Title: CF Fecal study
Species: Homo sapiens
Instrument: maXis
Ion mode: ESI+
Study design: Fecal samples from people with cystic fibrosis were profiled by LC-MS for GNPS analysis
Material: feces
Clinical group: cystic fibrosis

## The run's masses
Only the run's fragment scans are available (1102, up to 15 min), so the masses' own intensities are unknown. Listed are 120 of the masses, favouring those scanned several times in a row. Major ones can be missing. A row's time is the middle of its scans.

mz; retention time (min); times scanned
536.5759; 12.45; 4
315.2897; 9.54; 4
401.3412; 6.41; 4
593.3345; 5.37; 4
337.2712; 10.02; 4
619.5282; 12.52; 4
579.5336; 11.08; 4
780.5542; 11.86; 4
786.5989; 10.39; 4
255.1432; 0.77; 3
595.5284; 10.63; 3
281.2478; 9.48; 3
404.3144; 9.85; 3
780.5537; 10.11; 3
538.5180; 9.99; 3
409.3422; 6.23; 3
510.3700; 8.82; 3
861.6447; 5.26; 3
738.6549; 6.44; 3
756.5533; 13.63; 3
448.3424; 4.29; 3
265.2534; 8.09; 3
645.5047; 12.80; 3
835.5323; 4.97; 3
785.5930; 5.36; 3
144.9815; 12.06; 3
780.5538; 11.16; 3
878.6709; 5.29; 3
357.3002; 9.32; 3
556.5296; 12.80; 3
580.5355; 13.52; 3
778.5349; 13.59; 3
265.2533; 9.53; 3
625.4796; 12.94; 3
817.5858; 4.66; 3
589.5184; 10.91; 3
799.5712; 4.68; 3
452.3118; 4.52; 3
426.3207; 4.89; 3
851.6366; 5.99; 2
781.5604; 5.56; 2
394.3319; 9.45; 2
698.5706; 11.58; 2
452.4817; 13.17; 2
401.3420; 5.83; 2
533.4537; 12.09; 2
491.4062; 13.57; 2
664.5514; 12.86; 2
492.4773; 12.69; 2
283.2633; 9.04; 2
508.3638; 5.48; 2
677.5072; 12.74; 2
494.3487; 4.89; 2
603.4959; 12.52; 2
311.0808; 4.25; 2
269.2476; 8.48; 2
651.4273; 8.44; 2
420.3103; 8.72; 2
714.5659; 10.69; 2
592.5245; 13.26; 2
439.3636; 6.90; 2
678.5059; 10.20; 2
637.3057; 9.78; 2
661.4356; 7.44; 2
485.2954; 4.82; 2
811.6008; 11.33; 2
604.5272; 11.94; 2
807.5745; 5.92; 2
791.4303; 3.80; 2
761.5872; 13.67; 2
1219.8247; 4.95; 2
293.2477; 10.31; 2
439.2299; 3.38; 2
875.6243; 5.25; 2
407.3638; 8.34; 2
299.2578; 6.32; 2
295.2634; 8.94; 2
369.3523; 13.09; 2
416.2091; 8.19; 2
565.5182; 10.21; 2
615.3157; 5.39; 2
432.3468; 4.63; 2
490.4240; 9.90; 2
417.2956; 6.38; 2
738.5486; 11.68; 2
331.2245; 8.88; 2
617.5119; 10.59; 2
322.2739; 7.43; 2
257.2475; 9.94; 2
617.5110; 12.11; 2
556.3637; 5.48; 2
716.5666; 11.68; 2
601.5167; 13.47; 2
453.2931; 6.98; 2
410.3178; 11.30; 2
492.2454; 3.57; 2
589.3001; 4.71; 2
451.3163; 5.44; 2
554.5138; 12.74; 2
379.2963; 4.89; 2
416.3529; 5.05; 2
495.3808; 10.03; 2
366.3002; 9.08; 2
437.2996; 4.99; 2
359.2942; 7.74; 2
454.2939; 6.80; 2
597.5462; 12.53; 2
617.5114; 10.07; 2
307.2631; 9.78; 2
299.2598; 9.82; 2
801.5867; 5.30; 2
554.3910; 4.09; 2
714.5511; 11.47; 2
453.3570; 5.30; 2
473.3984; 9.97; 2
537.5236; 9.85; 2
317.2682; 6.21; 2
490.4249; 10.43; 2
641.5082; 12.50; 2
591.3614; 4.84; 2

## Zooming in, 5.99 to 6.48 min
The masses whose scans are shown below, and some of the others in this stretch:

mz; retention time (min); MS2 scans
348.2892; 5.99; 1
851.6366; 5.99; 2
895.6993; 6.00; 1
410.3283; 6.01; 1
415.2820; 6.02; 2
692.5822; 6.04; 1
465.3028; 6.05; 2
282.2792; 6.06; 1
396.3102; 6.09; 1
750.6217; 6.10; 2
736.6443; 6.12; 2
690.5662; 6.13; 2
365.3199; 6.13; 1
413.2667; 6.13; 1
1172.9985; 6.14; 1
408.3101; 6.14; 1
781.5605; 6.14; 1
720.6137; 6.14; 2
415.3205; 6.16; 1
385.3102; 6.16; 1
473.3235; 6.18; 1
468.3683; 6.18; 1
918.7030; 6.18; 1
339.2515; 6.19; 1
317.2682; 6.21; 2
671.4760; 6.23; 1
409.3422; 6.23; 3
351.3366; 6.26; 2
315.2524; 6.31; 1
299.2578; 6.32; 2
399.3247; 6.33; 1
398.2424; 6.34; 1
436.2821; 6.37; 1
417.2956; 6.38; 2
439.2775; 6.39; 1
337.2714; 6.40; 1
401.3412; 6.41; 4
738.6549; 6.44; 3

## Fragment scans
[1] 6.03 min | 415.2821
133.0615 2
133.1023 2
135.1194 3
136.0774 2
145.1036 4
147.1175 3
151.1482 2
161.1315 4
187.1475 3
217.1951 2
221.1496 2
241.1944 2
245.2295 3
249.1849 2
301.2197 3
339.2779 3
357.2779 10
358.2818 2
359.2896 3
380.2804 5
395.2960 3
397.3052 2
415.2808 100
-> Tentatively ChenoDeoxyCholic acid, CC(CCC(=O)O)C1CCC2C3C(O)CC4CC(O)CCC4(C)C3CCC12C or a related isomer (C24H40O4, [M+Na]+).

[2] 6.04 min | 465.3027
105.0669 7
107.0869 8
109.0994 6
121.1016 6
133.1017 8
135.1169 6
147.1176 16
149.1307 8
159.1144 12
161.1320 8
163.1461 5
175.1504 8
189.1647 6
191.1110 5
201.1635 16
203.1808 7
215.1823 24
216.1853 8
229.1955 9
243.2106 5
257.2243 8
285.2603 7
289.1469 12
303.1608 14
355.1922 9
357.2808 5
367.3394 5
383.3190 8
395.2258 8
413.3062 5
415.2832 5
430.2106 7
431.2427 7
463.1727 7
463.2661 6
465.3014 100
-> C27H45O4S+; most likely C27H48O6S as [M+H-2H2O]+. No structure assigned. Class: Steroids and steroid derivatives.
Peaks:
- 121.1016: C9H13+
- 133.1017: C10H13+
- 135.1169: C10H15+
- 161.1320: C12H17+
- 175.1504: C10H23S+
- 201.1635: C15H21+
- 215.1823: C13H27S+
- 229.1955: C17H25+
- 243.2106: C18H27+
- 257.2243: C19H29+
- 285.2603: C18H37S+
- 289.1469: C14H25O4S+
- 303.1608: C15H27O4S+
- 355.1922: C19H31O4S+
- 357.2808: C21H41O2S+
- 395.2258: C22H35O4S+
- 415.2832: C26H39O4+
- 465.3014: C27H45O4S+ precursor
Structure candidates for C27H48O6S [M+H-2H2O]+, most likely first:
- 0.17 CC(C)C(CCC(C)C1CCC2C3C(O)CC4CC(O)CCC4(C)C3CCC12C)OS(=O)(=O)O
- 0.08 CC(CCCC(C)C1CCC2C3C(O)CC4CC(O)CCC4(C)C3CCC12C)COS(=O)(=O)O (in silico)
- 0.75 none of these

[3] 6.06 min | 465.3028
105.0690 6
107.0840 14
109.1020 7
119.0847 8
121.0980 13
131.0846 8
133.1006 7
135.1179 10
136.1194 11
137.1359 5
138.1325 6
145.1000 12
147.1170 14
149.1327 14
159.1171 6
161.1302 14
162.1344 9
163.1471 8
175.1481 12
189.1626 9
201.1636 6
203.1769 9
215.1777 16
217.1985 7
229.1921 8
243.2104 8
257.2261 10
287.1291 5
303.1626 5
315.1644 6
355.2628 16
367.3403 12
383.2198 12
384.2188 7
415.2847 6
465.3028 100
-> The ion is C27H45O4S+. Class: Steroids and steroid derivatives.
Peaks:
- 105.0690: C8H9+
- 119.0847: C9H11+
- 131.0846: C10H11+
- 133.1006: C10H13+
- 145.1000: C11H13+
- 147.1170: C11H15+
- 149.1327: C11H17+
- 159.1171: C12H15+
- 163.1471: C12H19+
- 175.1481: C13H19+
- 189.1626: C14H21+
- 201.1636: C15H21+
- 215.1777: C16H23+
- 217.1985: C13H29S+
- 243.2104: C18H27+
- 257.2261: C19H29+
- 287.1291: C14H23O4S+
- 303.1626: C15H27O4S+
- 355.2628: C24H35O2+
- 465.3028: C27H45O4S+ precursor

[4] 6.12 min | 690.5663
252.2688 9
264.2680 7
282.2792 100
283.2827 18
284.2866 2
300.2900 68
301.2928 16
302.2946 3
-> Candidate ion formulas, none certain: C42H76NO6+ 0.62. If C42H76NO6+: fragments: 300.2900 C18H38NO2+, 282.2792 C18H36NO+, 264.2680 C18H34N+, 252.2688 C17H34N+.

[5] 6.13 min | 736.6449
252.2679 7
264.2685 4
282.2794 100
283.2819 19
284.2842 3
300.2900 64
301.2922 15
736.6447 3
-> Candidate ion formulas, none certain: C45H86NO6+ 0.75. The first would be C45H82O6 as [M+NH4]+. If C45H86NO6+: assigned product ions: 300.2900 C18H38NO2+, 282.2794 C18H36NO+, 252.2679 C17H34N+.

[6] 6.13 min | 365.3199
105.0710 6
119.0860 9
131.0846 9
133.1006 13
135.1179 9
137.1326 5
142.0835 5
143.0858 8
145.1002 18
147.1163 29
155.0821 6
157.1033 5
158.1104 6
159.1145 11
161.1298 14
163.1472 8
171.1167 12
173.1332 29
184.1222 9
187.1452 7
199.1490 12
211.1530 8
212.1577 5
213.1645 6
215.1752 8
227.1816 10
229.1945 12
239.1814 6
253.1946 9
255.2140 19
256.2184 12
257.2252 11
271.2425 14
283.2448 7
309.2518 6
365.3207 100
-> Best ion formula, uncertain: C27H41+.

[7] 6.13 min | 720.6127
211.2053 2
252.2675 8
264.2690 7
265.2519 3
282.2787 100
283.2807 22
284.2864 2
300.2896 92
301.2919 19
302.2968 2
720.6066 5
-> Candidate ion formulas, none certain: C44H82NO6+ 0.83. The first would be C44H78O6 as [M+NH4]+. If C44H82NO6+: assigned ions: 300.2896 C18H38NO2+, 282.2787 C18H36NO+, 264.2690 C18H34N+, 252.2675 C17H34N+.

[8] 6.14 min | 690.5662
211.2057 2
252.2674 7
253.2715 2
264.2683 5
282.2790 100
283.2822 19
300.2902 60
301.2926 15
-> Candidate ion formulas, none certain: C42H76NO6+ 0.77. If C42H76NO6+: fragments: 300.2902 C18H38NO2+, 282.2790 C18H36NO+, 264.2683 C18H34N+, 252.2674 C17H34N+.

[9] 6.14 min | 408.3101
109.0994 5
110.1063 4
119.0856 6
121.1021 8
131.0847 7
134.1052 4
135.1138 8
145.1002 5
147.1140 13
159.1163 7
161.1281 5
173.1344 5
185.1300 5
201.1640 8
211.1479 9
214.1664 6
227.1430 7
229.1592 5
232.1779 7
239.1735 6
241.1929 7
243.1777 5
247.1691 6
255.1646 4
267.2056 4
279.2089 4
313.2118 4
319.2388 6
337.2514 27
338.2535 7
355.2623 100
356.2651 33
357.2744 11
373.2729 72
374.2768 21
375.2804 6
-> Tentatively 3a,7k-chenodeoxy-cholic-acid, CC(CCC(=O)O)C1CCC2C3C(=O)CC4CC(O)CCC4(C)C3CCC12C (C24H38O4, [M+NH4]+). Class: Steroids and steroid derivatives. A better scan would help confirm this.
Peaks:
- 119.0856: C9H11+
- 131.0847: C10H11+
- 145.1002: C11H13+
- 159.1163: C12H15+
- 201.1640: C15H21+
- 211.1479: C16H19+
- 247.1691: C16H23O2+
- 337.2514: C24H33O+
- 355.2623: C24H35O2+
- 373.2729: C24H37O3+
Structure candidates for C24H38O4 [M+NH4]+, most likely first:
- 0.56 3a,7k-chenodeoxy-cholic-acid, CC(CCC(=O)O)C1CCC2C3C(=O)CC4CC(O)CCC4(C)C3CCC12C
- 0.16 12alpha-hydroxy-3-oxo-5beta-cholan-24-oate, CC(CCC(=O)O)C1CCC2C3CCC4CC(=O)CCC4(C)C3CC(O)C12C
- 0.04 CC(CCC(=O)O)C1CCC2C3CC(=O)C4CC(O)CCC4(C)C3CCC12C
- 0.24 none of these

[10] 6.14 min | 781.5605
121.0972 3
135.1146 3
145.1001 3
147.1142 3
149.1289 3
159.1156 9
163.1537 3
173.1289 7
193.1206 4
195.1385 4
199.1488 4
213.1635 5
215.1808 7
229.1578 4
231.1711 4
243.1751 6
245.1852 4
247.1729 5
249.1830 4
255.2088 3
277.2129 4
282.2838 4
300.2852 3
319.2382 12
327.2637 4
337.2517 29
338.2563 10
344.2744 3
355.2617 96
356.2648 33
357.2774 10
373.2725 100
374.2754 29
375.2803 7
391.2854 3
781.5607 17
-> Comes out with scan 9, and together they fit one molecule, C24H38O4, as [M+NH4]+ there and [2M+H]+ here. The ion is then C48H77O8+.
Peaks:
- 159.1156: C12H15+
- 213.1635: C16H21+
- 229.1578: C16H21O+
- 243.1751: C17H23O+
- 249.1830: C16H25O2+
- 337.2517: C24H33O+
- 355.2617: C24H35O2+
- 357.2774: C24H37O2+
- 373.2725: C24H37O3+
- 781.5607: C48H77O8+ precursor

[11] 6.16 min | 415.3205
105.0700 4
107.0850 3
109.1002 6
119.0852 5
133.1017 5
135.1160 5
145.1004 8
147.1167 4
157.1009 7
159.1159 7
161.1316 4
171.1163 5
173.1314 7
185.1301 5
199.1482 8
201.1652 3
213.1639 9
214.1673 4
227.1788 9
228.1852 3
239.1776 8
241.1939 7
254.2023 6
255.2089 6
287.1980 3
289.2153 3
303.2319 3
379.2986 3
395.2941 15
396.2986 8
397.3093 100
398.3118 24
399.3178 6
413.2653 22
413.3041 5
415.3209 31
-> The ion is C27H43O3+. Class: Steroids and steroid derivatives.
Peaks:
- 109.1002: C8H13+
- 119.0852: C9H11+
- 133.1017: C10H13+
- 135.1160: C10H15+
- 145.1004: C11H13+
- 157.1009: C12H13+
- 159.1159: C12H15+
- 171.1163: C13H15+
- 173.1314: C13H17+
- 199.1482: C15H19+
- 213.1639: C16H21+
- 227.1788: C17H23+
- 239.1776: C18H23+
- 241.1939: C18H25+
- 255.2089: C19H27+
- 397.3093: C27H41O2+
- 415.3209: C27H43O3+ precursor

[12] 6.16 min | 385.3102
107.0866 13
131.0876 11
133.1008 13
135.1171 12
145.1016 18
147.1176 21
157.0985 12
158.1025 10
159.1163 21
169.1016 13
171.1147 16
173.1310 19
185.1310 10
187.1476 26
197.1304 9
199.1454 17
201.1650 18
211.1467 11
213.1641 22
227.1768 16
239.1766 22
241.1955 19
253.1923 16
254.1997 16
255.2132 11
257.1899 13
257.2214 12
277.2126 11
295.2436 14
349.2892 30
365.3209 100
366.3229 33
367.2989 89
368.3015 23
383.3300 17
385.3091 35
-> Precursor loses H2O to 367.2989, 2 H2O to 349.2892. Small ions: 169.1016 C13H13+, 159.1163 C12H15+, 145.1016 C11H13+, 135.1171 C10H15+, 133.1008 C10H13+.

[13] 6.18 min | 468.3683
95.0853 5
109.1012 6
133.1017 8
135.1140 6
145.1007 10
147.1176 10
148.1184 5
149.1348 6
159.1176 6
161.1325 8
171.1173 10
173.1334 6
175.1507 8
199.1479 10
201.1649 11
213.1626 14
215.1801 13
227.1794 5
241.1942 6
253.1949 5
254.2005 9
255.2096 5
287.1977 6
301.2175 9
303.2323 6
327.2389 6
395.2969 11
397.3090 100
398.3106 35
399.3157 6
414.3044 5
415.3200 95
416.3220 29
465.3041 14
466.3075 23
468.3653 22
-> [M+NH4]+ of C27H46O5, probably trihydroxycholestanoic acid, CC(CCCC(C)C1CCC2C3C(O)CC4CC(O)CCC4(C)C3CC(O)C12C)C(=O)O. Class: Steroids and steroid derivatives.
Peaks:
- 95.0853: C7H11+
- 109.1012: C8H13+
- 133.1017: C10H13+
- 145.1007: C11H13+
- 161.1325: C12H17+
- 171.1173: C13H15+
- 199.1479: C15H19+
- 213.1626: C16H21+
- 215.1801: C16H23+
- 227.1794: C17H23+
- 241.1942: C18H25+
- 253.1949: C19H25+
- 255.2096: C19H27+
- 397.3090: C27H41O2+
- 415.3200: C27H43O3+
- 468.3653: C27H50NO5+ precursor
Structure candidates for C27H46O5 [M+NH4]+, most likely first:
- 0.75 trihydroxycholestanoic acid, CC(CCCC(C)C1CCC2C3C(O)CC4CC(O)CCC4(C)C3CC(O)C12C)C(=O)O
- 0.03 CC(CCCC(C)C1CC(O)C2C3C(O)CC4CC(O)CCC4(C)C3CCC12C)C(=O)O
- 0.22 none of these

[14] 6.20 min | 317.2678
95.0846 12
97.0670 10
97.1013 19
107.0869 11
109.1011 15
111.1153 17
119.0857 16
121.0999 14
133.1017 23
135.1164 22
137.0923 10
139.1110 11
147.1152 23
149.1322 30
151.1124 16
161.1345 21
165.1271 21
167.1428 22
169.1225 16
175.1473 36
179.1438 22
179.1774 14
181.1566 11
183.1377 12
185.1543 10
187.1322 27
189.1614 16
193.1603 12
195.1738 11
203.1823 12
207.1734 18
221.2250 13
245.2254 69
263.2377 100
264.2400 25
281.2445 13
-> C18H37O4+; most likely C18H36O4 as [M+H]+. No structure assigned. Class: Fatty Acyls.
Peaks:
- 95.0846: C7H11+
- 97.1013: C7H13+
- 109.1011: C8H13+
- 119.0857: C9H11+
- 121.0999: C9H13+
- 133.1017: C10H13+
- 135.1164: C10H15+
- 139.1110: C9H15O+
- 149.1322: C11H17+
- 165.1271: C11H17O+
- 167.1428: C11H19O+
- 169.1225: C10H17O2+
- 187.1322: C10H19O3+
- 221.2250: C16H29+
- 245.2254: C18H29+
- 263.2377: C18H31O+

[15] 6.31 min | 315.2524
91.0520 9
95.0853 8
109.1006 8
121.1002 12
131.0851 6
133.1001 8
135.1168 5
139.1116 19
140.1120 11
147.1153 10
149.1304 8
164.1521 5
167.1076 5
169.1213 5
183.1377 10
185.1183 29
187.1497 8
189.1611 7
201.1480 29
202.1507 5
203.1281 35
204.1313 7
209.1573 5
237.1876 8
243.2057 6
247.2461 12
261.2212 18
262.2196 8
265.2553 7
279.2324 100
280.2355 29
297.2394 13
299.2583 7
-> A weak lead: FA 18:1;O2, C18H34O4, [M+H]+.
Peaks:
- 95.0853: C7H11+
- 109.1006: C8H13+
- 121.1002: C9H13+
- 131.0851: C10H11+
- 133.1001: C10H13+
- 135.1168: C10H15+
- 139.1116: C9H15O+
- 169.1213: C10H17O2+
- 183.1377: C11H19O2+
- 201.1480: C11H21O3+
- 203.1281: C10H19O4+
- 261.2212: C18H29O+
- 279.2324: C18H31O2+

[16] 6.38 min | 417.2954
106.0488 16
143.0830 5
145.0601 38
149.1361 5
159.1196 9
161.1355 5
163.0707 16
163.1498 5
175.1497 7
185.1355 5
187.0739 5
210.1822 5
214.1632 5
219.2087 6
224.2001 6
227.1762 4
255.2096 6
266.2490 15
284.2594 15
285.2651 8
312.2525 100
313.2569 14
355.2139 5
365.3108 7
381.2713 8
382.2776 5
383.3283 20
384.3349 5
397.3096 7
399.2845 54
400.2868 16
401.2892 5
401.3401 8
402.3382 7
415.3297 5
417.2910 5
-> Candidate ion formulas, none certain: C21H41N2O6+ 0.74. The first would be C21H40N2O6 as [M+H]+. If C21H41N2O6+: assigned product ions: 399.2845 C21H39N2O5+, 312.2525 C18H34NO3+, 255.2096 C19H27+, 224.2001 C14H26NO+, 187.0739 C12H11O2+, 163.0707 C5H11N2O4+, 145.0601 C5H9N2O3+, 106.0488 C3H8NO3+. Precursor loses H2O to 399.2845.

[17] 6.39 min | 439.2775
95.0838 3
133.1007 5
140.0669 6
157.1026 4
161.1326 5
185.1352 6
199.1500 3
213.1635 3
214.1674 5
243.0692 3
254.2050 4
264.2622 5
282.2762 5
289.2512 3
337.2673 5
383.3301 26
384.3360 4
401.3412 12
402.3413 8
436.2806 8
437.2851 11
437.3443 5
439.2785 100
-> The ion is C21H40N2NaO6+. This ion alone may not settle the call.

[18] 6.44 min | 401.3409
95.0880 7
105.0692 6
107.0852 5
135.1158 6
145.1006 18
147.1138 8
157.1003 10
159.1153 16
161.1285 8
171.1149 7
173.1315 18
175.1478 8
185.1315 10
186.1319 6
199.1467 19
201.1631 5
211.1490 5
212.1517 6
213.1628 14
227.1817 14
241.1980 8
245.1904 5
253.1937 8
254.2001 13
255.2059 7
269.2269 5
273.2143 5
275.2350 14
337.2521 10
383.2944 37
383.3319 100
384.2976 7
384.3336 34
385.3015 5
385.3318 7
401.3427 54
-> The ion is C27H45O2+. Class: Steroids and steroid derivatives.
Peaks:
- 105.0692: C8H9+
- 107.0852: C8H11+
- 135.1158: C10H15+
- 145.1006: C11H13+
- 157.1003: C12H13+
- 173.1315: C13H17+
- 175.1478: C13H19+
- 185.1315: C14H17+
- 199.1467: C15H19+
- 201.1631: C15H21+
- 213.1628: C16H21+
- 245.1904: C17H25O+
- 269.2269: C20H29+
- 275.2350: C19H31O+
- 383.3319: C27H43O+
- 401.3427: C27H45O2+ precursor

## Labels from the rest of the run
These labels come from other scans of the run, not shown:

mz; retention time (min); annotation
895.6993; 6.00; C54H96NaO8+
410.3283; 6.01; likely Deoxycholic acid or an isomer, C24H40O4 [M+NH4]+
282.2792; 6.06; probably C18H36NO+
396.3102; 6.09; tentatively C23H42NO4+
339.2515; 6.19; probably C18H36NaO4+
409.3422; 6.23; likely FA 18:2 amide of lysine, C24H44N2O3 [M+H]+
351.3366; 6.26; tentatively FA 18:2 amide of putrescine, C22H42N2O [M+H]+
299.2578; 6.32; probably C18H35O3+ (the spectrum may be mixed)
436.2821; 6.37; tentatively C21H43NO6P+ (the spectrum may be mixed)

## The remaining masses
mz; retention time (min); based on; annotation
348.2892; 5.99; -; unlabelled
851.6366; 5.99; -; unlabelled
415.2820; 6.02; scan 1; tentatively ChenoDeoxyCholic acid or an isomer, C24H40O4 [M+Na]+
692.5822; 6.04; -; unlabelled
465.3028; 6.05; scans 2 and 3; probably C27H48O6S [M+H-2H2O]+
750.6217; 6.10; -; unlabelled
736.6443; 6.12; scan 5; unlabelled
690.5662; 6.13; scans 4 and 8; unlabelled
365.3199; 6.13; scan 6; tentatively C27H41+
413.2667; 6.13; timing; probably [M+Na]+ of the molecule that gives 408.3101 (tentatively 3a,7k-chenodeoxy-cholic-acid)
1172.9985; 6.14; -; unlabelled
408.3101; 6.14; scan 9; tentatively 3a,7k-chenodeoxy-cholic-acid, C24H38O4 [M+NH4]+
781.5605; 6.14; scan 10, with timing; probably [2M+H]+ of the molecule that gives 408.3101 (tentatively 3a,7k-chenodeoxy-cholic-acid)
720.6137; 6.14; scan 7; unlabelled
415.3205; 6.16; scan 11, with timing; probably [M+H-2H2O]+ of the molecule that gives 468.3683 (likely trihydroxycholestanoic acid)
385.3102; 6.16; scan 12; unlabelled
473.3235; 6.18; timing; probably [M+Na]+ of the molecule that gives 468.3683 (likely trihydroxycholestanoic acid)
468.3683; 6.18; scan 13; likely trihydroxycholestanoic acid, C27H46O5 [M+NH4]+
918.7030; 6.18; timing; probably [2M+NH4]+ of the molecule that gives 468.3683 (likely trihydroxycholestanoic acid)
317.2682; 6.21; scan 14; probably C18H36O4 [M+H]+
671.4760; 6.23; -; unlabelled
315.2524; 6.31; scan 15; tentatively FA 18:1;O2, C18H34O4 [M+H]+
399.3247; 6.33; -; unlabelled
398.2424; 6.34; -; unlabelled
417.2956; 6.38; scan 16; unlabelled
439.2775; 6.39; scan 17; probably C21H40N2NaO6+
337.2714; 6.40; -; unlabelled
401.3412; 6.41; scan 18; C27H45O2+
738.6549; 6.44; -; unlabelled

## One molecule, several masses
- At 6.14 min, 3 masses probably come from one molecule, tentatively 3a,7k-chenodeoxy-cholic-acid (C24H38O4): 408.3101 [M+NH4]+, 413.2667 [M+Na]+ and 781.5605 [2M+H]+.
- At 6.18 min, 4 masses probably come from one molecule, likely trihydroxycholestanoic acid (C27H46O5): 468.3683 [M+NH4]+, 473.3235 [M+Na]+, 415.3205 [M+H-2H2O]+ and 918.7030 [2M+NH4]+.